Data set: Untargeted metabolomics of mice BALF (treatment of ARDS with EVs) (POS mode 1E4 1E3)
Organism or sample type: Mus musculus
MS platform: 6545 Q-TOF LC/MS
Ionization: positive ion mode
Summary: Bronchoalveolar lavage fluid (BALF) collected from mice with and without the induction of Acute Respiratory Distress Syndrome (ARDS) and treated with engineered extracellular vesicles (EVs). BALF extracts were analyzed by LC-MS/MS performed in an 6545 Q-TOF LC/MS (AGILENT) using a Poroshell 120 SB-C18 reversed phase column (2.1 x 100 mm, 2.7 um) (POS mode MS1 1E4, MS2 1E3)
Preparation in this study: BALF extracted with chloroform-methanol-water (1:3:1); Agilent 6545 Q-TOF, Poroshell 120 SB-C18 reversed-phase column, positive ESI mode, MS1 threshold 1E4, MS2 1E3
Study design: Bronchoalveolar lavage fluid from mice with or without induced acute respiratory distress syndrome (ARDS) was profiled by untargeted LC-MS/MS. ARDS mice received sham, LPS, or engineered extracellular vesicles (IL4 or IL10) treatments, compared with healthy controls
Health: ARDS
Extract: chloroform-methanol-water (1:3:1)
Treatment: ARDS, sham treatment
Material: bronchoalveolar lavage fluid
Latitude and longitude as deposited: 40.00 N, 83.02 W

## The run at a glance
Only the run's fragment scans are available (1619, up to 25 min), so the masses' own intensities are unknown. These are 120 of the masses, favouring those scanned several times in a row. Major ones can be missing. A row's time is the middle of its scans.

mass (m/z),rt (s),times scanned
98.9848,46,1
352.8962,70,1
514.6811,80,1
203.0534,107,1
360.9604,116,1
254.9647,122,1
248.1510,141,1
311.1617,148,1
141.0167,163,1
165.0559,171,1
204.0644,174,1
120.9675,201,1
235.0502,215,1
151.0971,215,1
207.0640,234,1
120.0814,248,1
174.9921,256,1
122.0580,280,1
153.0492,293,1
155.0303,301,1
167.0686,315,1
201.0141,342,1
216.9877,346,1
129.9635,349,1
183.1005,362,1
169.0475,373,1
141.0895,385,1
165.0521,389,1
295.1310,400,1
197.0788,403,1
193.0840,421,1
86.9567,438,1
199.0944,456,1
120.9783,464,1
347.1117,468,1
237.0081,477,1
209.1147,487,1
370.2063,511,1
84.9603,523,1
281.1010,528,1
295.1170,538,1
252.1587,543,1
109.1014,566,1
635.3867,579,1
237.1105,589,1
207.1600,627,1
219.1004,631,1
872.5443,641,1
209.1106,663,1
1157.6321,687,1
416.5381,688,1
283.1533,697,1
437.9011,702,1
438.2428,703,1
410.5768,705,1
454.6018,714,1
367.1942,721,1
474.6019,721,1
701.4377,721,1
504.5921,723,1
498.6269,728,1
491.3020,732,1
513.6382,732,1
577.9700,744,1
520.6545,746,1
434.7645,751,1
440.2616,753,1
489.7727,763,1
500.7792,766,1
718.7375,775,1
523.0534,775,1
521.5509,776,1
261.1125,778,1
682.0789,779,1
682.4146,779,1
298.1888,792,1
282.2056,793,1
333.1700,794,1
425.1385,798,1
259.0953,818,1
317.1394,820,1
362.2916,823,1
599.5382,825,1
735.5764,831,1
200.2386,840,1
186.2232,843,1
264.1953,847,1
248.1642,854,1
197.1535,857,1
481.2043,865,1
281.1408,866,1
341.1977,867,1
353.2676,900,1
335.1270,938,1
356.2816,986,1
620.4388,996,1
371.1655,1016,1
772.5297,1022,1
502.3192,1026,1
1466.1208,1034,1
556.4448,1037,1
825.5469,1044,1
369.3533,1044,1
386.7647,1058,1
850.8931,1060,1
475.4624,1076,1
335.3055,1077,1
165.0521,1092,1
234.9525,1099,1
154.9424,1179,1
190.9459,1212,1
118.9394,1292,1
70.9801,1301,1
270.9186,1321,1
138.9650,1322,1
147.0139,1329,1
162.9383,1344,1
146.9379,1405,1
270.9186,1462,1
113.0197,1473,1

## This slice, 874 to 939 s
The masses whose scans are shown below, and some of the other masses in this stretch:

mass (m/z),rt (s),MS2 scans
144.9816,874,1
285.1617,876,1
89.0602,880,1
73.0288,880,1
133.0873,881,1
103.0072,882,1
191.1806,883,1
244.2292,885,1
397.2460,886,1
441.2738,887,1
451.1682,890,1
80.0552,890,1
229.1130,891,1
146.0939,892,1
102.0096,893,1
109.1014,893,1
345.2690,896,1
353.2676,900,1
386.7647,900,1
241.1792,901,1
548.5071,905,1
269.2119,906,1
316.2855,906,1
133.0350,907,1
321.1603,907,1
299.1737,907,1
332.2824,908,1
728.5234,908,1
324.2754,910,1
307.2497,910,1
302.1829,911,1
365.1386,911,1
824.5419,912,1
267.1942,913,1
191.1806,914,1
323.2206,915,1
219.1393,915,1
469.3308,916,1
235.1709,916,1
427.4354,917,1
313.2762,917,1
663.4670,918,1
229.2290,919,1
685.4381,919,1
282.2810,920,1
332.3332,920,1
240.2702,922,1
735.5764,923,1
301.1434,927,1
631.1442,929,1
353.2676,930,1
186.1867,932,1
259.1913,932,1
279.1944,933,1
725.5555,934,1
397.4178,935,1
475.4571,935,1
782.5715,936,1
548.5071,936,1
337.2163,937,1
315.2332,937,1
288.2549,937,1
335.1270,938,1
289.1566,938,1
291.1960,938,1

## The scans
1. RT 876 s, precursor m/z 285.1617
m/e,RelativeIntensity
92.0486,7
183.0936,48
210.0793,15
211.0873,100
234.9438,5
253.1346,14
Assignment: C17H21N2O2+; most likely C17H20N2O2 as [M+H]+. No structure assigned. A better scan would help confirm this.
Peaks:
253.1346 C16H17N2O+ loss of CH4O
211.0873 C13H11N2O+ loss of C4H10O
210.0793 C13H10N2O+•

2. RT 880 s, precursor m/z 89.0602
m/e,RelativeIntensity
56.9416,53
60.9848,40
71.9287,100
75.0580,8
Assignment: Best ion formula, uncertain: C4H9O2+. Much of the strong signal is not assigned to this ion.

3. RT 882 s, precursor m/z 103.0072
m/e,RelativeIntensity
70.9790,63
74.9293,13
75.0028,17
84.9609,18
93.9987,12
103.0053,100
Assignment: Likely inorganic or metal-containing ion.

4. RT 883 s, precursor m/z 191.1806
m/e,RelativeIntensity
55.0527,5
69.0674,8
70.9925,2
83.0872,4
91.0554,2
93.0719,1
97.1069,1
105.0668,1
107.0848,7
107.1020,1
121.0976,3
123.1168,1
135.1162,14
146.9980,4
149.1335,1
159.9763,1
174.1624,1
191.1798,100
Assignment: Best ion formula, uncertain: C14H23+.

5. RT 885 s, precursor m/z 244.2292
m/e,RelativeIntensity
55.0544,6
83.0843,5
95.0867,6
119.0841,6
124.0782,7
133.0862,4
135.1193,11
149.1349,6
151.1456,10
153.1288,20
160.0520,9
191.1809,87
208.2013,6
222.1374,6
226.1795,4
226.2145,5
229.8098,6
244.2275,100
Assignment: Best ion formula, uncertain: C14H30NO2+. This ion alone may not settle the call.
Peaks:
244.2275 C14H30NO2+ precursor
191.1809 C14H23+ loss of 2 H2O + NH3
95.0867 C7H11+
55.0544 C4H7+

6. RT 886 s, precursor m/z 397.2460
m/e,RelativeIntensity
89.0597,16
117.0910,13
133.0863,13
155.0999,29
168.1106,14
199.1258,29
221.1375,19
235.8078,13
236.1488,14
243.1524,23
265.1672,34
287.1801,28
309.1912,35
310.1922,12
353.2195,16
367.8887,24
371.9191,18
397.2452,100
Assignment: The ion at 199.1258 would be the monomer if this is a proton-bound dimer.

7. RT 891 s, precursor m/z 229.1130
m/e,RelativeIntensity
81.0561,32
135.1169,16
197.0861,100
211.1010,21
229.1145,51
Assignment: Losses from the precursor: H2O to 211.1010, CH4O to 197.0861.

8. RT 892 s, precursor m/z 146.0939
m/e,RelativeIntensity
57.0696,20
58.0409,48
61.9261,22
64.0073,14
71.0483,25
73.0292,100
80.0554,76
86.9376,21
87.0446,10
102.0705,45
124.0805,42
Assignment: Unassigned.

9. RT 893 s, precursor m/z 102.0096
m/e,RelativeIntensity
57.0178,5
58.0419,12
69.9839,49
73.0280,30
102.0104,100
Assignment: Losses from the precursor: CH4O to 69.9839.

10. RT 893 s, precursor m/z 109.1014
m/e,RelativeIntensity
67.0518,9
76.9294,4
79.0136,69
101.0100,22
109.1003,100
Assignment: Composition C8H13+; not identified further. A better scan would help confirm this.

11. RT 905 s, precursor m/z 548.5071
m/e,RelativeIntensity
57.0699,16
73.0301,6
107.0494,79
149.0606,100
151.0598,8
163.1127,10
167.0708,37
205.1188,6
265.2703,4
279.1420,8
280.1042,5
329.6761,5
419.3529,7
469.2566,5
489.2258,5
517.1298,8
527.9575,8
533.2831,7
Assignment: [M+NH4]+ of C35H62O3; probably Irganox 1076, CCCCCCCCCCCCCCCCCCOC(=O)CCc1cc(C(C)(C)C)c(O)c(C(C)(C)C)c1 or a near isomer.
Ranked candidates for C35H62O3 [M+NH4]+:
Irganox 1076, CCCCCCCCCCCCCCCCCCOC(=O)CCc1cc(C(C)(C)C)c(O)c(C(C)(C)C)c1 0.34
octadecyl 3-(2,3-ditert-butyl-4-hydroxyphenyl)propanoate, CCCCCCCCCCCCCCCCCCOC(=O)CCc1ccc(O)c(C(C)(C)C)c1C(C)(C)C 0.05
other 0.61
Peaks:
419.3529 C27H47O3+
167.0708 C9H11O3+
163.1127 C11H15O+
149.0606 C9H9O2+
107.0494 C7H7O+
57.0699 C4H9+

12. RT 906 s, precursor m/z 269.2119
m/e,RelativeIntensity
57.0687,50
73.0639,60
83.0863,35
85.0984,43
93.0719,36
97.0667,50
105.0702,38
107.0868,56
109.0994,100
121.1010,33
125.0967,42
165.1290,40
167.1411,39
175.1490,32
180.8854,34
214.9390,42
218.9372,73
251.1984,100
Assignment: Best ion formula, uncertain: C16H29O3+.

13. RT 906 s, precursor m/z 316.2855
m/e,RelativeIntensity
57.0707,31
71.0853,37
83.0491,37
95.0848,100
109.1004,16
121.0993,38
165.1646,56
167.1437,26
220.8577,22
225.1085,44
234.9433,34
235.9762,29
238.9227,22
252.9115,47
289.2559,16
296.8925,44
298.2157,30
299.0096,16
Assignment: Best ion formula, uncertain: C18H38NO3+.

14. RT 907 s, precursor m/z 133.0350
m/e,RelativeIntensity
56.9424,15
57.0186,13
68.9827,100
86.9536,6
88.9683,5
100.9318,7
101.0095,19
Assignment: Probably not a sample metabolite as such: magnesium adduct ion, MgC3H9O4+.

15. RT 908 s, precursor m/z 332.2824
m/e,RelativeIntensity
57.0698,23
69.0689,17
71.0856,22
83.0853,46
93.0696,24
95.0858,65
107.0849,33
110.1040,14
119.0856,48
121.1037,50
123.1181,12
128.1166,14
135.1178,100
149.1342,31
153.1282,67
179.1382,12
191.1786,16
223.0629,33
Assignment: C18H38NO4+; most likely C18H34O4 as [M+NH4]+. No structure assigned.
Ranked candidates for C18H34O4 [M+NH4]+:
CC(C)CC(C)(C#CC(C)(CC(C)C)OCCO)OCCO 0.28
other 0.72
Peaks:
153.1282 C10H17O+
135.1178 C10H15+
123.1181 C9H15+
119.0856 C9H11+
95.0858 C7H11+
93.0696 C7H9+
83.0853 C6H11+
71.0856 C5H11+
57.0698 C4H9+

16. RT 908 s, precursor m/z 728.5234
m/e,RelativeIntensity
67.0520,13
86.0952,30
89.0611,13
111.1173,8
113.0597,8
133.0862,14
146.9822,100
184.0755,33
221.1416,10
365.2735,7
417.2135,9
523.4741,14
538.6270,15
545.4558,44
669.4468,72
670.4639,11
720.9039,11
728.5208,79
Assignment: Best ion formula, uncertain: C38H76NNaO8P+.
Peaks:
728.5208 C38H76NNaO8P+ precursor
669.4468 C35H67NaO8P+ loss of C3H9N
523.4741 C33H63O4+
184.0755 C12H10NO+
146.9822 C2H5NaO4P+
113.0597 C6H9O2+
111.1173 C8H15+

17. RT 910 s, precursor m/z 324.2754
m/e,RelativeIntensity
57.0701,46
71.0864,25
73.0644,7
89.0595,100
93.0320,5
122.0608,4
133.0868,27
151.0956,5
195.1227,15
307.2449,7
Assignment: Tentatively CCCCCCCCOCCOCCOCCOCCO (C16H34O5, [M+NH4]+).
Ranked candidates for C16H34O5 [M+NH4]+:
CCCCCCCCOCCOCCOCCOCCO 0.62
other 0.38
Peaks:
195.1227 C8H19O5+
133.0868 C6H13O3+
89.0595 C4H9O2+
73.0644 C4H9O+
71.0864 C5H11+
57.0701 C4H9+

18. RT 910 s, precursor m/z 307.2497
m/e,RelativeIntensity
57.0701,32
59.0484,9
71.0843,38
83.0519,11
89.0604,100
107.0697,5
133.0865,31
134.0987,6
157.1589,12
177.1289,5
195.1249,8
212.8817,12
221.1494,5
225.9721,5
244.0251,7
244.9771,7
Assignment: Elutes with scan 17, and the two masses fit one molecule, C16H34O5, as [M+NH4]+ there and [M+H]+ here. So this ion is probably C16H35O5+.
Peaks:
157.1589 C10H21O+
133.0865 C6H13O3+
107.0697 C4H11O3+
89.0604 C4H9O2+
59.0484 C3H7O+
57.0701 C4H9+

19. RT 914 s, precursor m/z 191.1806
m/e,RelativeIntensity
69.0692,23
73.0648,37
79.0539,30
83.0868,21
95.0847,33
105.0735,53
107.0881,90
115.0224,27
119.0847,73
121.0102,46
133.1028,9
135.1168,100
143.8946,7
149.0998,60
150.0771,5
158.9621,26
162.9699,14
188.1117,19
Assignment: Composition C14H23+; not identified further. Much of the strong signal is not assigned to this ion.

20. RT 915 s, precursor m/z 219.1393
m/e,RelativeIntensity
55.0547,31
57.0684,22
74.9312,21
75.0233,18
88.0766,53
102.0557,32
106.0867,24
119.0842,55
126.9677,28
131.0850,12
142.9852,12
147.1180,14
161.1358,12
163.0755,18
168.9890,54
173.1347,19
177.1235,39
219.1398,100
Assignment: Best ion formula, uncertain: C14H19O2+.

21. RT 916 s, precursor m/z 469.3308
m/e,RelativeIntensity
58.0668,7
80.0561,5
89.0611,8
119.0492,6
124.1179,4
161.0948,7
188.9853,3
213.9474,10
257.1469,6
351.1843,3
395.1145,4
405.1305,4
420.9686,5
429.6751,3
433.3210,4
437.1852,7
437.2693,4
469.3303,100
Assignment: Best ion formula, uncertain: C28H46NaO4+. This spectrum alone may not be enough to confirm it.

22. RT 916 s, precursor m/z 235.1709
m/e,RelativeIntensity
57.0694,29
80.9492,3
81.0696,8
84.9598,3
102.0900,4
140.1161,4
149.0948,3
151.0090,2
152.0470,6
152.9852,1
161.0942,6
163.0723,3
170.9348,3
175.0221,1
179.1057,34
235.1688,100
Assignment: Composition C15H23O2+; not identified further. A better scan would help confirm this.

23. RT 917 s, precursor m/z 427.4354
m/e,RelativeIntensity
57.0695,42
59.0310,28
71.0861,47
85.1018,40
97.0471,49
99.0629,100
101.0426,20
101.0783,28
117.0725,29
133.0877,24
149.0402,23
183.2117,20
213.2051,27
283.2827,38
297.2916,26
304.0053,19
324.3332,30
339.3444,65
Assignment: Unassigned.

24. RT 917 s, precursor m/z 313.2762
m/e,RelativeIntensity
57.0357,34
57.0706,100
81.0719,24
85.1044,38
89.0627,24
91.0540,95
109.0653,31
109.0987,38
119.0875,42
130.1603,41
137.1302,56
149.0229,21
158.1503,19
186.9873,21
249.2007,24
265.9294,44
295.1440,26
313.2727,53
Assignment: Tentatively the lipid MG 16:0 (C19H38O4, [M+H-H2O]+). Much of the strong signal is not assigned to this ion.

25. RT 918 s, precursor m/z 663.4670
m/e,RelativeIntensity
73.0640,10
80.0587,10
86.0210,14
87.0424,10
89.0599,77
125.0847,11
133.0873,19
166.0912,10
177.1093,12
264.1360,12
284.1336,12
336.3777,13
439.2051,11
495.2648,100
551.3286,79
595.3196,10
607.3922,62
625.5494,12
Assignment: Unassigned.

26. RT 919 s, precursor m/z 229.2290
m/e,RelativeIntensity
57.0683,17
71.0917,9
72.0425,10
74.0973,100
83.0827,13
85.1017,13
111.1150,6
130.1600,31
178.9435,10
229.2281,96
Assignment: Formula candidates: C13H29N2O+, score 0.41.

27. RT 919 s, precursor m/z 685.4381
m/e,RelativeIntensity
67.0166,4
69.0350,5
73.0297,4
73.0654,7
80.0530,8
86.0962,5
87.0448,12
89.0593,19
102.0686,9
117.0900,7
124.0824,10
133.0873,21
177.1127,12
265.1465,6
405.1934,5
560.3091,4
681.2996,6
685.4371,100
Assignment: Unassigned.

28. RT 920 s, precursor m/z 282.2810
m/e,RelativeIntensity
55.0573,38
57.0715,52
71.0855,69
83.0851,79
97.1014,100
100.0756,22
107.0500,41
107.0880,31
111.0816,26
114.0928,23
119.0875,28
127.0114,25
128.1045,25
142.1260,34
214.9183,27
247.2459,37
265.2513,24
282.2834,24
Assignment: Composition C18H36NO+; not identified further.

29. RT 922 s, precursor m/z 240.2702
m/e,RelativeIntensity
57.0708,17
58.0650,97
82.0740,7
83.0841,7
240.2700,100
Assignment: Composition C16H34N+; not identified further.
Peaks:
240.2700 C16H34N+ precursor
58.0650 C3H8N+
57.0708 C4H9+

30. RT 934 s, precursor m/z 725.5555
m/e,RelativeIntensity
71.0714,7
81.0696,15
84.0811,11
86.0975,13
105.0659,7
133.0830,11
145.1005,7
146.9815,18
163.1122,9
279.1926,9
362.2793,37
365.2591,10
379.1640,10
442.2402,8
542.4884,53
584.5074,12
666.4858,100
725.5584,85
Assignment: Unassigned.

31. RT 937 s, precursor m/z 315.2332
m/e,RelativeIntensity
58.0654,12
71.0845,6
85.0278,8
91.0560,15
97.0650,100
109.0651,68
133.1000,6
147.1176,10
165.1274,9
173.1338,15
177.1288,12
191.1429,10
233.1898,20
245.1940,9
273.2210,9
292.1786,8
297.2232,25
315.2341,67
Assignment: Composition C21H31O2+; not identified further. Likely class: Steroids and steroid derivatives.
Ranked candidates for C21H30O2 [M+H]+:
progesterone, CC(=O)C1CCC2C3CCC4=CC(=O)CCC4(C)C3CCC12C 0.07
Vinyltestosterone, C=CC1(O)CCC2C3CCC4=CC(=O)CCC4(C)C3CCC21C 0.04
C=COC1CCC2C3CCC4=CC(=O)CCC4(C)C3CCC12C 0.03
other 0.86
Peaks:
315.2341 C21H31O2+ precursor
297.2232 C21H29O+ loss of H2O
273.2210 C19H29O+ loss of C2H2O
233.1898 C16H25O+ loss of C5H6O
191.1429 C13H19O+
177.1288 C12H17O+
173.1338 C13H17+
165.1274 C11H17O+
147.1176 C11H15+
109.0651 C7H9O+
97.0650 C6H9O+
85.0278 C4H5O2+

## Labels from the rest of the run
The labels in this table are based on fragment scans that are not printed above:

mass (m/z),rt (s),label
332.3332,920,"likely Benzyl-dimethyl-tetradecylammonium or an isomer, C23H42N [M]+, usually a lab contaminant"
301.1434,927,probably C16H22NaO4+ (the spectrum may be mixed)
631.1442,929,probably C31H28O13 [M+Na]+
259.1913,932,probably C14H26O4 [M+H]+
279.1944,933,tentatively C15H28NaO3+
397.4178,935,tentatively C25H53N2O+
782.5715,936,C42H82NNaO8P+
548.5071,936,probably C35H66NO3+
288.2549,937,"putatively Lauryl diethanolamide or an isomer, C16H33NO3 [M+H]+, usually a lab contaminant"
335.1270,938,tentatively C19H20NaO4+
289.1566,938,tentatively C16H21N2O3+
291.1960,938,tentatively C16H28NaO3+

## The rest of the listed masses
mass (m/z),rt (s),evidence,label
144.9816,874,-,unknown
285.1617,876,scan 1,probably C17H20N2O2 [M+H]+
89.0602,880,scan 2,tentatively C4H9O2+ (the spectrum may be mixed)
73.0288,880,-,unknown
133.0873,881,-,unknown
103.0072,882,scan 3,probably an inorganic or metal-containing ion
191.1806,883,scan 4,tentatively C14H23+
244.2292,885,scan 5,tentatively C14H30NO2+
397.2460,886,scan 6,unknown
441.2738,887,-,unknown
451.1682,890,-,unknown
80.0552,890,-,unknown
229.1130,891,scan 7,unknown
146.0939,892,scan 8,unknown
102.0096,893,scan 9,unknown
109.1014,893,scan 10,probably C8H13+
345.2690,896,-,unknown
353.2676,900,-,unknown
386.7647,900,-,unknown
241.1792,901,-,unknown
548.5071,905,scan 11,"likely Irganox 1076 or an isomer, C35H62O3 [M+NH4]+, usually a lab contaminant"
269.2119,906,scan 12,tentatively C16H29O3+
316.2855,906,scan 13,tentatively C18H38NO3+
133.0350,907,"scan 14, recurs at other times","probably a magnesium adduct ion (perhaps background, or a peak's tail)"
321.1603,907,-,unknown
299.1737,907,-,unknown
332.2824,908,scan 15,probably C18H34O4 [M+NH4]+
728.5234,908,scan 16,tentatively C38H76NNaO8P+
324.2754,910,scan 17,"tentatively CCCCCCCCOCCOCCOCCOCCO, C16H34O5 [M+NH4]+, usually a lab contaminant"
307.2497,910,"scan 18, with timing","probably [M+H]+ of the molecule that gives 324.2754 (tentatively CCCCCCCCOCCOCCOCCOCCO), usually a lab contaminant"
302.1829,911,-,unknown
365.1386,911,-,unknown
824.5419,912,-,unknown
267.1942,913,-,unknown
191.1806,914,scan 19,probably C14H23+ (the spectrum may be mixed)
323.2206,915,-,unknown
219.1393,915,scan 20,tentatively C14H19O2+
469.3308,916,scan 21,tentatively C28H46NaO4+
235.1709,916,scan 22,probably C15H23O2+
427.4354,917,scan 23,unknown
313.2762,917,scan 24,"tentatively MG 16:0, C19H38O4 [M+H-H2O]+ (the spectrum may be mixed)"
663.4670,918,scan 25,unknown
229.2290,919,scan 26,unknown
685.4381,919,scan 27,unknown
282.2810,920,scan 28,probably C18H36NO+
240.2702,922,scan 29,C16H34N+
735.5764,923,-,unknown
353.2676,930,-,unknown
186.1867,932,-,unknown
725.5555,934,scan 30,unknown
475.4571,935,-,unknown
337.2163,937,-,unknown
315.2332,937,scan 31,C21H31O2+

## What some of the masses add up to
- At 910 s, 2 masses probably come from one molecule, tentatively CCCCCCCCOCCOCCOCCOCCO (C16H34O5), usually a lab contaminant: 324.2754 [M+NH4]+ and 307.2497 [M+H]+.